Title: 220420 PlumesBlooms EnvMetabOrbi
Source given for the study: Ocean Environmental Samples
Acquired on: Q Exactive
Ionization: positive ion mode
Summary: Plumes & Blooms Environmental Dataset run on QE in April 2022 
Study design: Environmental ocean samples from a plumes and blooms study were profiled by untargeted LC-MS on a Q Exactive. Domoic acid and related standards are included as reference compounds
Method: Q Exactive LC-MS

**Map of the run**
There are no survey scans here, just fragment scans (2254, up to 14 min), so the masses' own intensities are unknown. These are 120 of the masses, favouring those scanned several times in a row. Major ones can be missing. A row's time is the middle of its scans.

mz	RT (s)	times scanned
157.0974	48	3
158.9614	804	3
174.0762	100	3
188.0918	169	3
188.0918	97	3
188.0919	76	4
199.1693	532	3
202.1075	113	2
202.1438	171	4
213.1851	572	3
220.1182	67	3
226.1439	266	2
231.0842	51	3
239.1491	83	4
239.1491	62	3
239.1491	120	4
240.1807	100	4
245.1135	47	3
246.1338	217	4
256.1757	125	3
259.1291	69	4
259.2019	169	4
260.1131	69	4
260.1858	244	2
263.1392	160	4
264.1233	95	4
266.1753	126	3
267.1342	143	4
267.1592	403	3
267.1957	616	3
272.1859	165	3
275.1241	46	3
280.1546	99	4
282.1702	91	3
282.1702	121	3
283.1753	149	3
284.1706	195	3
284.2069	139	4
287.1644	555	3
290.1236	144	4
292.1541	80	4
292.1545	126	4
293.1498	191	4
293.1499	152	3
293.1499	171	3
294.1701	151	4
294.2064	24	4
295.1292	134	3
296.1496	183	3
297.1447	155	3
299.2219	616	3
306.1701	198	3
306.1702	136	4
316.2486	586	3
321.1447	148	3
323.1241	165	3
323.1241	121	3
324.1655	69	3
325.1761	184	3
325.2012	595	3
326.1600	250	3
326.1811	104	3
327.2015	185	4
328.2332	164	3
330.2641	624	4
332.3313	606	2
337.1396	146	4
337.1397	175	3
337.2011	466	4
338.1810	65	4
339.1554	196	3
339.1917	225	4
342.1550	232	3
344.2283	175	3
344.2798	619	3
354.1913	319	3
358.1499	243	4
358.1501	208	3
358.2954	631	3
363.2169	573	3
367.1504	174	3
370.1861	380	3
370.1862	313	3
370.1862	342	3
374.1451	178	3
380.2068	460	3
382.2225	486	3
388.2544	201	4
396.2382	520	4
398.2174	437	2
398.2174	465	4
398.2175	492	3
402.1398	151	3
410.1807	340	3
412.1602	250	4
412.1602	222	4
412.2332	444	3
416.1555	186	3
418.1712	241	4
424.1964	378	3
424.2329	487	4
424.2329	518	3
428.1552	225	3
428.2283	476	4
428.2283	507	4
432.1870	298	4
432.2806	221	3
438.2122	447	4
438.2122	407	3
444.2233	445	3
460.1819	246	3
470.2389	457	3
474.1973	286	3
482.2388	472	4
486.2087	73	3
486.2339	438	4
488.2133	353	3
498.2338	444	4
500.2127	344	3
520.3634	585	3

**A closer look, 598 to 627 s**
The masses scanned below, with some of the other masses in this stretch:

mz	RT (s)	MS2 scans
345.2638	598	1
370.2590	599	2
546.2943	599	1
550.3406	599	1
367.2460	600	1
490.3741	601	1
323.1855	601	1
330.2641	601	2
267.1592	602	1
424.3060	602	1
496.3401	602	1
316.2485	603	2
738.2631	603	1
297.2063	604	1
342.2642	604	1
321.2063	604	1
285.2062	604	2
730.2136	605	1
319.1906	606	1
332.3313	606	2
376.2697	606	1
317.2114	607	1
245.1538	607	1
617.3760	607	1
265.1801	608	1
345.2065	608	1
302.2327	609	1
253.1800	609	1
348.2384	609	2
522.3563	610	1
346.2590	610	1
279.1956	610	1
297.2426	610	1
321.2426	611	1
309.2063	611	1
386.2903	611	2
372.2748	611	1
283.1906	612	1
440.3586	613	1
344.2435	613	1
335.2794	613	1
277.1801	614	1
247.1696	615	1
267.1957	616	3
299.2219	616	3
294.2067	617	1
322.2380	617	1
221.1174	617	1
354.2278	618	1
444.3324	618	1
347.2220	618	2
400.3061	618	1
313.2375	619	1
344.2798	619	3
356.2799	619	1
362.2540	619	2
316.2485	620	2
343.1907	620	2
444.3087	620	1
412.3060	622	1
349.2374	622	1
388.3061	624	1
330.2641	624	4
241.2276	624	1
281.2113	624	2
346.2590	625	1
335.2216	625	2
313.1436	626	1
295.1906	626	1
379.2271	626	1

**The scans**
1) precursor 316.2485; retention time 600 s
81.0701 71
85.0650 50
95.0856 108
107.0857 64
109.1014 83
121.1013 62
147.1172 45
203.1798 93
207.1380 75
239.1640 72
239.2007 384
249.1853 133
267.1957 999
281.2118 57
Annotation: The ion is C17H34NO4+. (p = 1.00).
Fragment ions: m/z 81.0701 C6H9+; m/z 85.0650 C5H9O+; m/z 95.0856 C7H11+; m/z 107.0857 C8H11+; m/z 109.1014 C8H13+; m/z 121.1013 C9H13+; m/z 147.1172 C11H15+; m/z 203.1798 C15H23+; m/z 239.1640 C14H23O3+; m/z 239.2007 C15H27O2+ loss of C2H7NO2; m/z 249.1853 C16H25O2+; m/z 267.1957 C16H27O3+; m/z 281.2118 C17H29O3+ loss of H2O + NH3

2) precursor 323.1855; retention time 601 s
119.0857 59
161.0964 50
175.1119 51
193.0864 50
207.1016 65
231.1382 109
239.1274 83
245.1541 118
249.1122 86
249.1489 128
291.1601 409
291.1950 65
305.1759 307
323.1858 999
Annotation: Ion C18H27O5+, likely [M+H]+ of C18H26O5; structure open. (p = 0.93).
Fragment ions: m/z 119.0857 C9H11+; m/z 161.0964 C11H13O+; m/z 175.1119 C12H15O+; m/z 193.0864 C11H13O3+; m/z 207.1016 C12H15O3+; m/z 231.1382 C15H19O2+ loss of C3H8O3; m/z 239.1274 C13H19O4+ loss of C5H8O; m/z 245.1541 C16H21O2+ loss of C2H6O3; m/z 249.1122 C14H17O4+ loss of C4H10O; m/z 249.1489 C15H21O3+ loss of C3H6O2; m/z 291.1601 C17H23O4+ loss of CH4O; m/z 305.1759 C18H25O4+ loss of H2O; m/z 323.1858 C18H27O5+ precursor

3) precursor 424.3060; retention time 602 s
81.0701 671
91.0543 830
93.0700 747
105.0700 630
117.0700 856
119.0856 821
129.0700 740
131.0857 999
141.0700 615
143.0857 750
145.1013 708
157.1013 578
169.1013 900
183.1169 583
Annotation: Ion C24H42NO5+, likely [M+NH4]+ of C24H38O5; structure open. (p = 0.95).
Fragment ions: m/z 81.0701 C6H9+; m/z 91.0543 C7H7+; m/z 93.0700 C7H9+; m/z 105.0700 C8H9+; m/z 117.0700 C9H9+; m/z 119.0856 C9H11+; m/z 129.0700 C10H9+; m/z 131.0857 C10H11+; m/z 141.0700 C11H9+; m/z 143.0857 C11H11+; m/z 145.1013 C11H13+; m/z 157.1013 C12H13+; m/z 169.1013 C13H13+; m/z 183.1169 C14H15+

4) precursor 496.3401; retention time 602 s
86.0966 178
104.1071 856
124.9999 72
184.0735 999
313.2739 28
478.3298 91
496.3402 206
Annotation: LPC 16:0, C24H50NO7P, [M+H]+; lysophosphatidylcholine by its class-specific fragments.
Fragment ions: m/z 86.0966 C5H12N+; m/z 104.1071 C5H14NO+; m/z 124.9999 C2H6O4P+; m/z 184.0735 C5H15NO4P+; m/z 478.3298 C24H49NO6P+ loss of H2O; m/z 496.3402 C24H51NO7P+ precursor

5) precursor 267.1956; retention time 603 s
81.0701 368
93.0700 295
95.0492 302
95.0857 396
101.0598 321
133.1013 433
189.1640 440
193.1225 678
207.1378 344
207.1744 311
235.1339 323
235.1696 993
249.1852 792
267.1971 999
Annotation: The ion is C16H27O3+. (p = 1.00).
Fragment ions: m/z 81.0701 C6H9+; m/z 93.0700 C7H9+; m/z 95.0492 C6H7O+; m/z 95.0857 C7H11+; m/z 101.0598 C5H9O2+; m/z 133.1013 C10H13+; m/z 189.1640 C14H21+ loss of C2H6O3; m/z 193.1225 C12H17O2+ loss of C4H10O; m/z 207.1378 C13H19O2+ loss of C3H8O; m/z 207.1744 C14H23O+ loss of C2H4O2; m/z 235.1696 C15H23O2+ loss of CH4O; m/z 249.1852 C16H25O2+ loss of H2O; m/z 267.1971 C16H27O3+ precursor

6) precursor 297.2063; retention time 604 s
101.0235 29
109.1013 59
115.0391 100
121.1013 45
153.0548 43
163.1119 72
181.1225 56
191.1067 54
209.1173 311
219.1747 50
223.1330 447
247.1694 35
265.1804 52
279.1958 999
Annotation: Ion C17H29O4+, likely [M+H]+ of C17H28O4; structure open. (p = 0.99).
Fragment ions: m/z 109.1013 C8H13+; m/z 115.0391 C5H7O3+; m/z 121.1013 C9H13+; m/z 153.0548 C8H9O3+; m/z 163.1119 C11H15O+; m/z 181.1225 C11H17O2+; m/z 209.1173 C12H17O3+ loss of C5H12O; m/z 219.1747 C15H23O+ loss of C2H6O3; m/z 223.1330 C13H19O3+ loss of C4H10O; m/z 265.1804 C16H25O3+ loss of CH4O; m/z 279.1958 C17H27O3+ loss of H2O

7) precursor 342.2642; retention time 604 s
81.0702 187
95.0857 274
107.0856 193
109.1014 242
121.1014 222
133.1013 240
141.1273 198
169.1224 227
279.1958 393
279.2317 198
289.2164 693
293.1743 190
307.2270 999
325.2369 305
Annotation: The ion is C19H36NO4+. (p = 1.00).
Fragment ions: m/z 81.0702 C6H9+; m/z 95.0857 C7H11+; m/z 107.0856 C8H11+; m/z 109.1014 C8H13+; m/z 121.1014 C9H13+; m/z 133.1013 C10H13+; m/z 141.1273 C9H17O+; m/z 169.1224 C10H17O2+; m/z 279.1958 C17H27O3+; m/z 279.2317 C18H31O2+ loss of CH5NO2; m/z 289.2164 C19H29O2+ loss of 2 H2O + NH3; m/z 307.2270 C19H31O3+ loss of H2O + NH3; m/z 325.2369 C19H33O4+ loss of NH3

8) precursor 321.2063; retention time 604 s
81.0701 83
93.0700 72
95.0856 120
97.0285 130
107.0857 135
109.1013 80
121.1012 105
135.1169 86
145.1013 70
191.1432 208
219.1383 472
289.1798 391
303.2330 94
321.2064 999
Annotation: The ion is C19H29O4+. (p = 1.00).
Fragment ions: m/z 81.0701 C6H9+; m/z 93.0700 C7H9+; m/z 95.0856 C7H11+; m/z 97.0285 C5H5O2+; m/z 107.0857 C8H11+; m/z 109.1013 C8H13+; m/z 121.1012 C9H13+; m/z 135.1169 C10H15+; m/z 145.1013 C11H13+; m/z 191.1432 C13H19O+; m/z 219.1383 C14H19O2+; m/z 289.1798 C18H25O3+ loss of CH4O; m/z 321.2064 C19H29O4+ precursor

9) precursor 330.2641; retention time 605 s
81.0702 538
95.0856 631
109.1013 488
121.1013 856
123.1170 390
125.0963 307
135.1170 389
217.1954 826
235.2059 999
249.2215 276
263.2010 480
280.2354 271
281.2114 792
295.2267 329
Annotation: The ion is C18H36NO4+. (p = 1.00).
Fragment ions: m/z 81.0702 C6H9+; m/z 95.0856 C7H11+; m/z 109.1013 C8H13+; m/z 121.1013 C9H13+; m/z 123.1170 C9H15+; m/z 125.0963 C8H13O+; m/z 135.1170 C10H15+; m/z 217.1954 C16H25+; m/z 235.2059 C16H27O+; m/z 249.2215 C17H29O+; m/z 263.2010 C17H27O2+; m/z 281.2114 C17H29O3+; m/z 295.2267 C18H31O3+ loss of H2O + NH3

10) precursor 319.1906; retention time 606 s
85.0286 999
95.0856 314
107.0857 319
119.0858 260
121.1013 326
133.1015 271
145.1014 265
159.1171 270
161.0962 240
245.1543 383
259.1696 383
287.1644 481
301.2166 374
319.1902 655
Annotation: The ion is C19H27O4+. (p = 1.00).
Fragment ions: m/z 85.0286 C4H5O2+; m/z 95.0856 C7H11+; m/z 107.0857 C8H11+; m/z 119.0858 C9H11+; m/z 121.1013 C9H13+; m/z 133.1015 C10H13+; m/z 145.1014 C11H13+; m/z 159.1171 C12H15+; m/z 161.0962 C11H13O+; m/z 245.1543 C16H21O2+ loss of C3H6O2; m/z 259.1696 C17H23O2+ loss of C2H4O2; m/z 287.1644 C18H23O3+ loss of CH4O; m/z 319.1902 C19H27O4+ precursor

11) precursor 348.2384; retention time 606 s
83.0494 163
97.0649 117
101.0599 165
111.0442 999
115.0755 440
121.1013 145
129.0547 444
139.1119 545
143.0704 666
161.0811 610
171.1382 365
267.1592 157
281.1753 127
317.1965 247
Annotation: Ion C17H34NO6+, likely [M+NH4]+ of C17H30O6; structure open. (p = 1.00). Class: Fatty Acyls.
Fragment ions: m/z 83.0494 C5H7O+; m/z 97.0649 C6H9O+; m/z 101.0599 C5H9O2+; m/z 111.0442 C6H7O2+; m/z 115.0755 C6H11O2+; m/z 121.1013 C9H13+; m/z 129.0547 C6H9O3+; m/z 139.1119 C9H15O+; m/z 143.0704 C7H11O3+; m/z 161.0811 C7H13O4+; m/z 171.1382 C10H19O2+; m/z 267.1592 C15H23O4+; m/z 281.1753 C16H25O4+; m/z 317.1965 C16H29O6+ loss of CH5N

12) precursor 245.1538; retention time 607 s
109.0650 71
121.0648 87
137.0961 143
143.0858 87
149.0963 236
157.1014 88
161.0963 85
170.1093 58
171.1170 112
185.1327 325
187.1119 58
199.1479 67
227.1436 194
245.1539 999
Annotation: The ion is C16H21O2+. (p = 1.00).
Fragment ions: m/z 109.0650 C7H9O+; m/z 121.0648 C8H9O+; m/z 137.0961 C9H13O+; m/z 143.0858 C11H11+; m/z 149.0963 C10H13O+ loss of C6H8O; m/z 157.1014 C12H13+ loss of C4H8O2; m/z 161.0963 C11H13O+ loss of C5H8O; m/z 170.1093 C13H14+•; m/z 171.1170 C13H15+ loss of C3H6O2; m/z 185.1327 C14H17+ loss of C2H4O2; m/z 187.1119 C13H15O+ loss of C3H6O; m/z 199.1479 C15H19+ loss of CH2O2; m/z 227.1436 C16H19O+ loss of H2O; m/z 245.1539 C16H21O2+ precursor

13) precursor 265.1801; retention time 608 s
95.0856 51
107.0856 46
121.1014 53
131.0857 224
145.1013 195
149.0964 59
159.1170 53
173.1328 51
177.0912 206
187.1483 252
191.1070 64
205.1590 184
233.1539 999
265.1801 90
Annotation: The ion is C16H25O3+. (p = 1.00).
Fragment ions: m/z 95.0856 C7H11+; m/z 107.0856 C8H11+; m/z 121.1014 C9H13+; m/z 131.0857 C10H11+; m/z 145.1013 C11H13+; m/z 149.0964 C10H13O+; m/z 159.1170 C12H15+; m/z 173.1328 C13H17+ loss of C3H8O3; m/z 177.0912 C11H13O2+ loss of C5H12O; m/z 187.1483 C14H19+ loss of C2H6O3; m/z 191.1070 C12H15O2+ loss of C4H10O; m/z 205.1590 C14H21O+ loss of C2H4O2; m/z 233.1539 C15H21O2+ loss of CH4O; m/z 265.1801 C16H25O3+ precursor

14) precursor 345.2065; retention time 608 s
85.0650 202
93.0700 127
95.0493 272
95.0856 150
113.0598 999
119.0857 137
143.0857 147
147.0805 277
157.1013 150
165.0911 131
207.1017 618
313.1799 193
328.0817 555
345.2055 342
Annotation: The ion is C21H29O4+. (p = 0.99).
Fragment ions: m/z 85.0650 C5H9O+; m/z 93.0700 C7H9+; m/z 95.0493 C6H7O+; m/z 95.0856 C7H11+; m/z 113.0598 C6H9O2+; m/z 119.0857 C9H11+; m/z 143.0857 C11H11+; m/z 147.0805 C10H11O+; m/z 157.1013 C12H13+; m/z 165.0911 C10H13O2+; m/z 207.1017 C12H15O3+; m/z 313.1799 C20H25O3+ loss of CH4O; m/z 345.2055 C21H29O4+ precursor

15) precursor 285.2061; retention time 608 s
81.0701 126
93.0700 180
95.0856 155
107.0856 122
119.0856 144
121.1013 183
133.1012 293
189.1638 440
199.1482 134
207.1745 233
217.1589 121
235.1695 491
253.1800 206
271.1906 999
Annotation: The ion is C16H29O4+. (p = 1.00).
Fragment ions: m/z 81.0701 C6H9+; m/z 93.0700 C7H9+; m/z 95.0856 C7H11+; m/z 107.0856 C8H11+; m/z 119.0856 C9H11+; m/z 121.1013 C9H13+; m/z 133.1012 C10H13+; m/z 189.1638 C14H21+; m/z 199.1482 C15H19+; m/z 207.1745 C14H23O+ loss of C2H6O3; m/z 217.1589 C15H21O+; m/z 235.1695 C15H23O2+; m/z 253.1800 C15H25O3+ loss of CH4O; m/z 271.1906 C15H27O4+ loss of CH2

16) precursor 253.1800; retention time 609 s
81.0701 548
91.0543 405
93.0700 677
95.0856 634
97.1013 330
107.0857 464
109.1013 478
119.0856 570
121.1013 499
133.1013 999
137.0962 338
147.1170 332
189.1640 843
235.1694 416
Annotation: The ion is C15H25O3+. (p = 1.00).
Fragment ions: m/z 81.0701 C6H9+; m/z 91.0543 C7H7+; m/z 93.0700 C7H9+; m/z 95.0856 C7H11+; m/z 97.1013 C7H13+; m/z 107.0857 C8H11+; m/z 109.1013 C8H13+; m/z 119.0856 C9H11+; m/z 121.1013 C9H13+; m/z 133.1013 C10H13+; m/z 137.0962 C9H13O+; m/z 147.1170 C11H15+; m/z 189.1640 C14H21+ loss of CH2O2 + H2O; m/z 235.1694 C15H23O2+ loss of H2O

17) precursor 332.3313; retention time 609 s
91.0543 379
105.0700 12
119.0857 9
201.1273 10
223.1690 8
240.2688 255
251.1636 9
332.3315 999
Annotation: [M]+ of C23H42N: Benzyl-dimethyl-tetradecylammonium, CCCCCCCCCCCCCC[N+](C)(C)Cc1ccccc1, or an isomer much like it. (p = 0.97).
Fragment ions: m/z 91.0543 C7H7+; m/z 240.2688 C16H34N+ loss of C7H8; m/z 332.3315 C23H42N+ precursor

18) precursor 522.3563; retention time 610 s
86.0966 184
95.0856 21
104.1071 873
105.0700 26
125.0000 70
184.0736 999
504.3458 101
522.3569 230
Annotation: lysophosphatidylcholine; LPC 18:1; C26H52NO7P; [M+H]+. The chain is known only by its carbons and double bonds.
Fragment ions: m/z 86.0966 C5H12N+; m/z 104.1071 C5H14NO+; m/z 125.0000 C2H6O4P+; m/z 184.0736 C5H15NO4P+; m/z 504.3458 C26H51NO6P+ loss of H2O; m/z 522.3569 C26H53NO7P+ precursor

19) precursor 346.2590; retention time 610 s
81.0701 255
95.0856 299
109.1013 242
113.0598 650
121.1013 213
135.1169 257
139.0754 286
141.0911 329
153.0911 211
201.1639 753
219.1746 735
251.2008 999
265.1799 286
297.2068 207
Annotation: The ion is C18H36NO5+. (p = 1.00).
Fragment ions: m/z 81.0701 C6H9+; m/z 95.0856 C7H11+; m/z 109.1013 C8H13+; m/z 113.0598 C6H9O2+; m/z 121.1013 C9H13+; m/z 135.1169 C10H15+; m/z 139.0754 C8H11O2+; m/z 141.0911 C8H13O2+; m/z 153.0911 C9H13O2+; m/z 201.1639 C15H21+; m/z 219.1746 C15H23O+; m/z 251.2008 C16H27O2+; m/z 265.1799 C16H25O3+; m/z 297.2068 C17H29O4+

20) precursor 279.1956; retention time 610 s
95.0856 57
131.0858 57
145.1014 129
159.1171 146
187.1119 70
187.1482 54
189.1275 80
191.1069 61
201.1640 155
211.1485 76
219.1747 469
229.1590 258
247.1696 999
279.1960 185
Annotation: The ion is C17H27O3+. (p = 1.00).
Fragment ions: m/z 95.0856 C7H11+; m/z 131.0858 C10H11+; m/z 145.1014 C11H13+; m/z 159.1171 C12H15+; m/z 187.1482 C14H19+ loss of C3H8O3; m/z 189.1275 C13H17O+ loss of C4H10O2; m/z 191.1069 C12H15O2+ loss of C5H12O; m/z 201.1640 C15H21+ loss of C2H6O3; m/z 211.1485 C16H19+; m/z 219.1747 C15H23O+ loss of C2H4O2; m/z 229.1590 C16H21O+; m/z 247.1696 C16H23O2+ loss of CH4O; m/z 279.1960 C17H27O3+ precursor

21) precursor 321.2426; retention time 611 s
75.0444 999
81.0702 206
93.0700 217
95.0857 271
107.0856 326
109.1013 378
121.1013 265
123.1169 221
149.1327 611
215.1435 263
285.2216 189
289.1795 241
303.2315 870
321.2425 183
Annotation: The ion is C20H33O3+. (p = 1.00). Class: Prenol lipids.
Fragment ions: m/z 75.0444 C3H7O2+; m/z 81.0702 C6H9+; m/z 93.0700 C7H9+; m/z 95.0857 C7H11+; m/z 107.0856 C8H11+; m/z 109.1013 C8H13+; m/z 121.1013 C9H13+; m/z 123.1169 C9H15+; m/z 149.1327 C11H17+; m/z 285.2216 C20H29O+ loss of 2 H2O; m/z 303.2315 C20H31O2+ loss of H2O; m/z 321.2425 C20H33O3+ precursor

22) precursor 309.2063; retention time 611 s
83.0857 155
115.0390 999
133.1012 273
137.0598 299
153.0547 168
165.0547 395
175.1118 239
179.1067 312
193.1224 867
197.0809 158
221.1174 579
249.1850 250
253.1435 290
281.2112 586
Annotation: The ion is C18H29O4+. (p = 1.00).
Fragment ions: m/z 83.0857 C6H11+; m/z 115.0390 C5H7O3+; m/z 133.1012 C10H13+; m/z 137.0598 C8H9O2+; m/z 153.0547 C8H9O3+; m/z 165.0547 C9H9O3+; m/z 175.1118 C12H15O+; m/z 179.1067 C11H15O2+; m/z 193.1224 C12H17O2+; m/z 197.0809 C10H13O4+; m/z 221.1174 C13H17O3+ loss of C5H12O; m/z 249.1850 C16H25O2+ loss of C2H4O2; m/z 253.1435 C14H21O4+ loss of C4H8; m/z 281.2112 C17H29O3+ loss of CO

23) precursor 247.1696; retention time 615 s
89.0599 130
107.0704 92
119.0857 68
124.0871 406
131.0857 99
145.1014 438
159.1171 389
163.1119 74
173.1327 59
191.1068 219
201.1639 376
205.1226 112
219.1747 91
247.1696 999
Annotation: The ion is C16H23O2+. (p = 1.00).
Fragment ions: m/z 119.0857 C9H11+; m/z 131.0857 C10H11+; m/z 145.1014 C11H13+; m/z 159.1171 C12H15+ loss of C4H8O2; m/z 163.1119 C11H15O+ loss of C5H8O; m/z 173.1327 C13H17+ loss of C3H6O2; m/z 191.1068 C12H15O2+ loss of C4H8; m/z 201.1639 C15H21+ loss of CH2O2; m/z 205.1226 C13H17O2+ loss of C3H6; m/z 219.1747 C15H23O+ loss of CO; m/z 247.1696 C16H23O2+ precursor

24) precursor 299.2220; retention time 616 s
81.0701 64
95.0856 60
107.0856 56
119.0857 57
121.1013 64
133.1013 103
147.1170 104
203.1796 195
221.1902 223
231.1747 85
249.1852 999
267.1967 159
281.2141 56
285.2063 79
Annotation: A weak lead: FA 16:2;O2 methyl ester, C17H30O4, [M+H]+. (p = 0.55).
Fragment ions: m/z 81.0701 C6H9+; m/z 95.0856 C7H11+; m/z 107.0856 C8H11+; m/z 119.0857 C9H11+; m/z 121.1013 C9H13+; m/z 133.1013 C10H13+; m/z 147.1170 C11H15+; m/z 203.1796 C15H23+; m/z 221.1902 C15H25O+ loss of C2H6O3; m/z 231.1747 C16H23O+; m/z 249.1852 C16H25O2+; m/z 267.1967 C16H27O3+ loss of CH4O; m/z 285.2063 C16H29O4+ loss of CH2

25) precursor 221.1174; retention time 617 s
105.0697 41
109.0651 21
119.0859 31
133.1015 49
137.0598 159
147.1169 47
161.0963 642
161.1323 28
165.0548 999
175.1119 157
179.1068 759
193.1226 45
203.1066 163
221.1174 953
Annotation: The ion is C13H17O3+. (p = 1.00).
Fragment ions: m/z 105.0697 C8H9+; m/z 133.1015 C10H13+ loss of C3H4O3; m/z 137.0598 C8H9O2+ loss of C5H8O; m/z 147.1169 C11H15+ loss of C2H2O3; m/z 161.0963 C11H13O+ loss of C2H4O2; m/z 165.0548 C9H9O3+ loss of C4H8; m/z 175.1119 C12H15O+ loss of CH2O2; m/z 179.1068 C11H15O2+ loss of C2H2O; m/z 193.1226 C12H17O2+ loss of CO; m/z 203.1066 C13H15O2+ loss of H2O; m/z 221.1174 C13H17O3+ precursor

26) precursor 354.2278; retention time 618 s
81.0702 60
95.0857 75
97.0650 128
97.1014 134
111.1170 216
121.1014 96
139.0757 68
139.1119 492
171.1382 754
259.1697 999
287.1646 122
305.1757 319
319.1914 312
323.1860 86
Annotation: Ion C19H32NO5+, likely [M+NH4]+ of C19H28O5; structure open. (p = 0.89).
Fragment ions: m/z 81.0702 C6H9+; m/z 95.0857 C7H11+; m/z 97.0650 C6H9O+; m/z 97.1014 C7H13+; m/z 111.1170 C8H15+; m/z 121.1014 C9H13+; m/z 139.0757 C8H11O2+; m/z 139.1119 C9H15O+; m/z 171.1382 C10H19O2+; m/z 259.1697 C17H23O2+; m/z 287.1646 C18H23O3+; m/z 305.1757 C18H25O4+; m/z 319.1914 C19H27O4+ loss of H2O + NH3; m/z 323.1860 C18H27O5+ loss of CH5N

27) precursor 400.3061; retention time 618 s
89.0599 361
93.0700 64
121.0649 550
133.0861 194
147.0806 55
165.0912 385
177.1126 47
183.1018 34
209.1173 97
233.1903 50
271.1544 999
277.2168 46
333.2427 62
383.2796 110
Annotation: The ion is C22H42NO5+. (p = 1.00).
Fragment ions: m/z 93.0700 C7H9+; m/z 121.0649 C8H9O+; m/z 147.0806 C10H11O+; m/z 165.0912 C10H13O2+; m/z 209.1173 C12H17O3+; m/z 271.1544 C14H23O5+; m/z 333.2427 C21H33O3+; m/z 383.2796 C22H39O5+ loss of NH3

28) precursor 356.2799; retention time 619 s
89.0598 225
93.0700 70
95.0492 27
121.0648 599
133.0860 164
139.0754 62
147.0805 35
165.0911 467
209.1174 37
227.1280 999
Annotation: The ion is C20H38NO4+. (p = 1.00). Class: Benzene and substituted derivatives.
Fragment ions: m/z 93.0700 C7H9+; m/z 121.0648 C8H9O+; m/z 139.0754 C8H11O2+; m/z 165.0911 C10H13O2+; m/z 227.1280 C12H19O4+

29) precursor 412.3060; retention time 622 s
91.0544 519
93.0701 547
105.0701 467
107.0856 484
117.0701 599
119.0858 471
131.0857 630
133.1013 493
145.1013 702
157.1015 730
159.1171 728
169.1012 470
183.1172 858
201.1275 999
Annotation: The ion is C23H42NO5+. (p = 0.91).
Fragment ions: m/z 91.0544 C7H7+; m/z 93.0701 C7H9+; m/z 105.0701 C8H9+; m/z 107.0856 C8H11+; m/z 117.0701 C9H9+; m/z 119.0858 C9H11+; m/z 131.0857 C10H11+; m/z 133.1013 C10H13+; m/z 145.1013 C11H13+; m/z 157.1015 C12H13+; m/z 159.1171 C12H15+; m/z 169.1012 C13H13+; m/z 183.1172 C14H15+; m/z 201.1275 C14H17O+

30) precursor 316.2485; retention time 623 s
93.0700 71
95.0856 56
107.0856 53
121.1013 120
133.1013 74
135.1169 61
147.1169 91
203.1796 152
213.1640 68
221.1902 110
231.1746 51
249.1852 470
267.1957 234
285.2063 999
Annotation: Comes out with scan 24, and together they fit one molecule, C17H30O4, as [M+H]+ there and [M+NH4]+ here. The ion is then C17H34NO4+.
Fragment ions: m/z 93.0700 C7H9+; m/z 95.0856 C7H11+; m/z 107.0856 C8H11+; m/z 121.1013 C9H13+; m/z 133.1013 C10H13+; m/z 135.1169 C10H15+; m/z 147.1169 C11H15+; m/z 203.1796 C15H23+; m/z 213.1640 C16H21+; m/z 221.1902 C15H25O+; m/z 231.1746 C16H23O+; m/z 249.1852 C16H25O2+; m/z 267.1957 C16H27O3+; m/z 285.2063 C16H29O4+ loss of CH5N

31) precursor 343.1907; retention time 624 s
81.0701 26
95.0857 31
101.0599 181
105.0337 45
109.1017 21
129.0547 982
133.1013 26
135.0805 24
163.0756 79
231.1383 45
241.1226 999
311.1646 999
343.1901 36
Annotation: The ion is C21H27O4+. (p = 1.00).
Fragment ions: m/z 101.0599 C5H9O2+; m/z 105.0337 C7H5O+; m/z 129.0547 C6H9O3+; m/z 163.0756 C10H11O2+; m/z 231.1383 C15H19O2+; m/z 241.1226 C16H17O2+; m/z 311.1646 C20H23O3+ loss of CH4O; m/z 343.1901 C21H27O4+ precursor

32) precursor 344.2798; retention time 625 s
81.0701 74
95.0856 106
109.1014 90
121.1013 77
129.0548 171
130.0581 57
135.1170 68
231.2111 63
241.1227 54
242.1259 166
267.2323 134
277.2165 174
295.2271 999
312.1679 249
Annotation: Ion C19H38NO4+, likely [M+NH4]+ of C19H34O4; structure open. (p = 0.95). Class: Fatty Acyls.
Fragment ions: m/z 81.0701 C6H9+; m/z 95.0856 C7H11+; m/z 109.1014 C8H13+; m/z 121.1013 C9H13+; m/z 129.0548 C6H9O3+; m/z 135.1170 C10H15+; m/z 231.2111 C17H27+; m/z 267.2323 C17H31O2+ loss of C2H7NO2; m/z 277.2165 C18H29O2+; m/z 295.2271 C18H31O3+

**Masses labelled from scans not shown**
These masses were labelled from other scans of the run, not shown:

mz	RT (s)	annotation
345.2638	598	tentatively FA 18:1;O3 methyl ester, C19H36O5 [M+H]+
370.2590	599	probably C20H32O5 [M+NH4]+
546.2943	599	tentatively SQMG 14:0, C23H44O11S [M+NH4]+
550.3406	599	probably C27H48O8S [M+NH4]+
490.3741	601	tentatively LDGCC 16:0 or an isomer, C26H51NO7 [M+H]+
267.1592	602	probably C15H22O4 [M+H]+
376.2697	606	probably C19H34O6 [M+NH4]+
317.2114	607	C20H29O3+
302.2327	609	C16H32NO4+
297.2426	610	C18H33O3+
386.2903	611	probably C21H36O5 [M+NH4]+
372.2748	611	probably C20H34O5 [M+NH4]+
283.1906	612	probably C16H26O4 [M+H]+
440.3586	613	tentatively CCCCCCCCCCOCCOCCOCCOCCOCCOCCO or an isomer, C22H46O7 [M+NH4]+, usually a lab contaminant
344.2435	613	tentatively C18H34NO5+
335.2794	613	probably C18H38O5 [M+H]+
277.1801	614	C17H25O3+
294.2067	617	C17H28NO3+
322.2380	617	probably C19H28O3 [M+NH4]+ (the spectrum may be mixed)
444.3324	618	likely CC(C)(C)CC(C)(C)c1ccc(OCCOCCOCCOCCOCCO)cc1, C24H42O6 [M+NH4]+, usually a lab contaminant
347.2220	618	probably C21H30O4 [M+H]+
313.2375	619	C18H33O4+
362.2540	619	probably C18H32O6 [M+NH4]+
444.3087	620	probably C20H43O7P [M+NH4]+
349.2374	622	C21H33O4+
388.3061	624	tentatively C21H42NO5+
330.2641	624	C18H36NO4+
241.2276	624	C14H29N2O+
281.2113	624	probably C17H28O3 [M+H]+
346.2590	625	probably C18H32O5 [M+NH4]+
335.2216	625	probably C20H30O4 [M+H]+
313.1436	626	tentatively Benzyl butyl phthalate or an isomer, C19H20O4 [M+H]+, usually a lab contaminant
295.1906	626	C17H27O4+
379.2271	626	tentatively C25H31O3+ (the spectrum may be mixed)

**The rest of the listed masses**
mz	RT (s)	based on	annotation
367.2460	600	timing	probably [M+Na]+ of the molecule that gives 345.2638 (tentatively FA 18:1;O3 methyl ester)
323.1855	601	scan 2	probably C18H26O5 [M+H]+
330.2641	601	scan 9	C18H36NO4+
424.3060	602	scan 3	probably C24H38O5 [M+NH4]+
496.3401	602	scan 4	LPC 16:0, C24H50NO7P [M+H]+
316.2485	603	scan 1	C17H34NO4+
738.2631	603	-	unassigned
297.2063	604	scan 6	probably C17H28O4 [M+H]+
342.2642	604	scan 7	C19H36NO4+
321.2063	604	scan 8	C19H29O4+
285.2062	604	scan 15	C16H29O4+
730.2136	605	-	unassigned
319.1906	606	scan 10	C19H27O4+
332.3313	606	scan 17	Benzyl-dimethyl-tetradecylammonium or an isomer, C23H42N [M]+, usually a lab contaminant
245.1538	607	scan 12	C16H21O2+
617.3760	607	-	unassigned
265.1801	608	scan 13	C16H25O3+
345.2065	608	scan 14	C21H29O4+
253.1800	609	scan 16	C15H25O3+
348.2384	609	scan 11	probably C17H30O6 [M+NH4]+
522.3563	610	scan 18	LPC 18:1, C26H52NO7P [M+H]+
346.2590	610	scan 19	C18H36NO5+
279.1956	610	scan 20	C17H27O3+
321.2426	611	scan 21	C20H33O3+
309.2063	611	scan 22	C18H29O4+
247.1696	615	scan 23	C16H23O2+
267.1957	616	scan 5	C16H27O3+
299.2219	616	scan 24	tentatively FA 16:2;O2 methyl ester, C17H30O4 [M+H]+
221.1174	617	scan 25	C13H17O3+
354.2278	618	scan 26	probably C19H28O5 [M+NH4]+
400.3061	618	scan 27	C22H42NO5+
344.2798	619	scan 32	probably C19H34O4 [M+NH4]+
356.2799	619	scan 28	C20H38NO4+
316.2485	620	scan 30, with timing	probably [M+NH4]+ of the molecule that gives 299.2219 (tentatively FA 16:2;O2 methyl ester)
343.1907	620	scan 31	C21H27O4+
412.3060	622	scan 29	C23H42NO5+

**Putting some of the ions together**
- At 598 s, 2 masses probably come from one molecule, tentatively FA 18:1;O3 methyl ester (C19H36O5): 345.2638 [M+H]+ and 367.2460 [M+Na]+.
- At 616 s, 2 masses probably come from one molecule, tentatively FA 16:2;O2 methyl ester (C17H30O4): 299.2219 [M+H]+ and 316.2485 [M+NH4]+.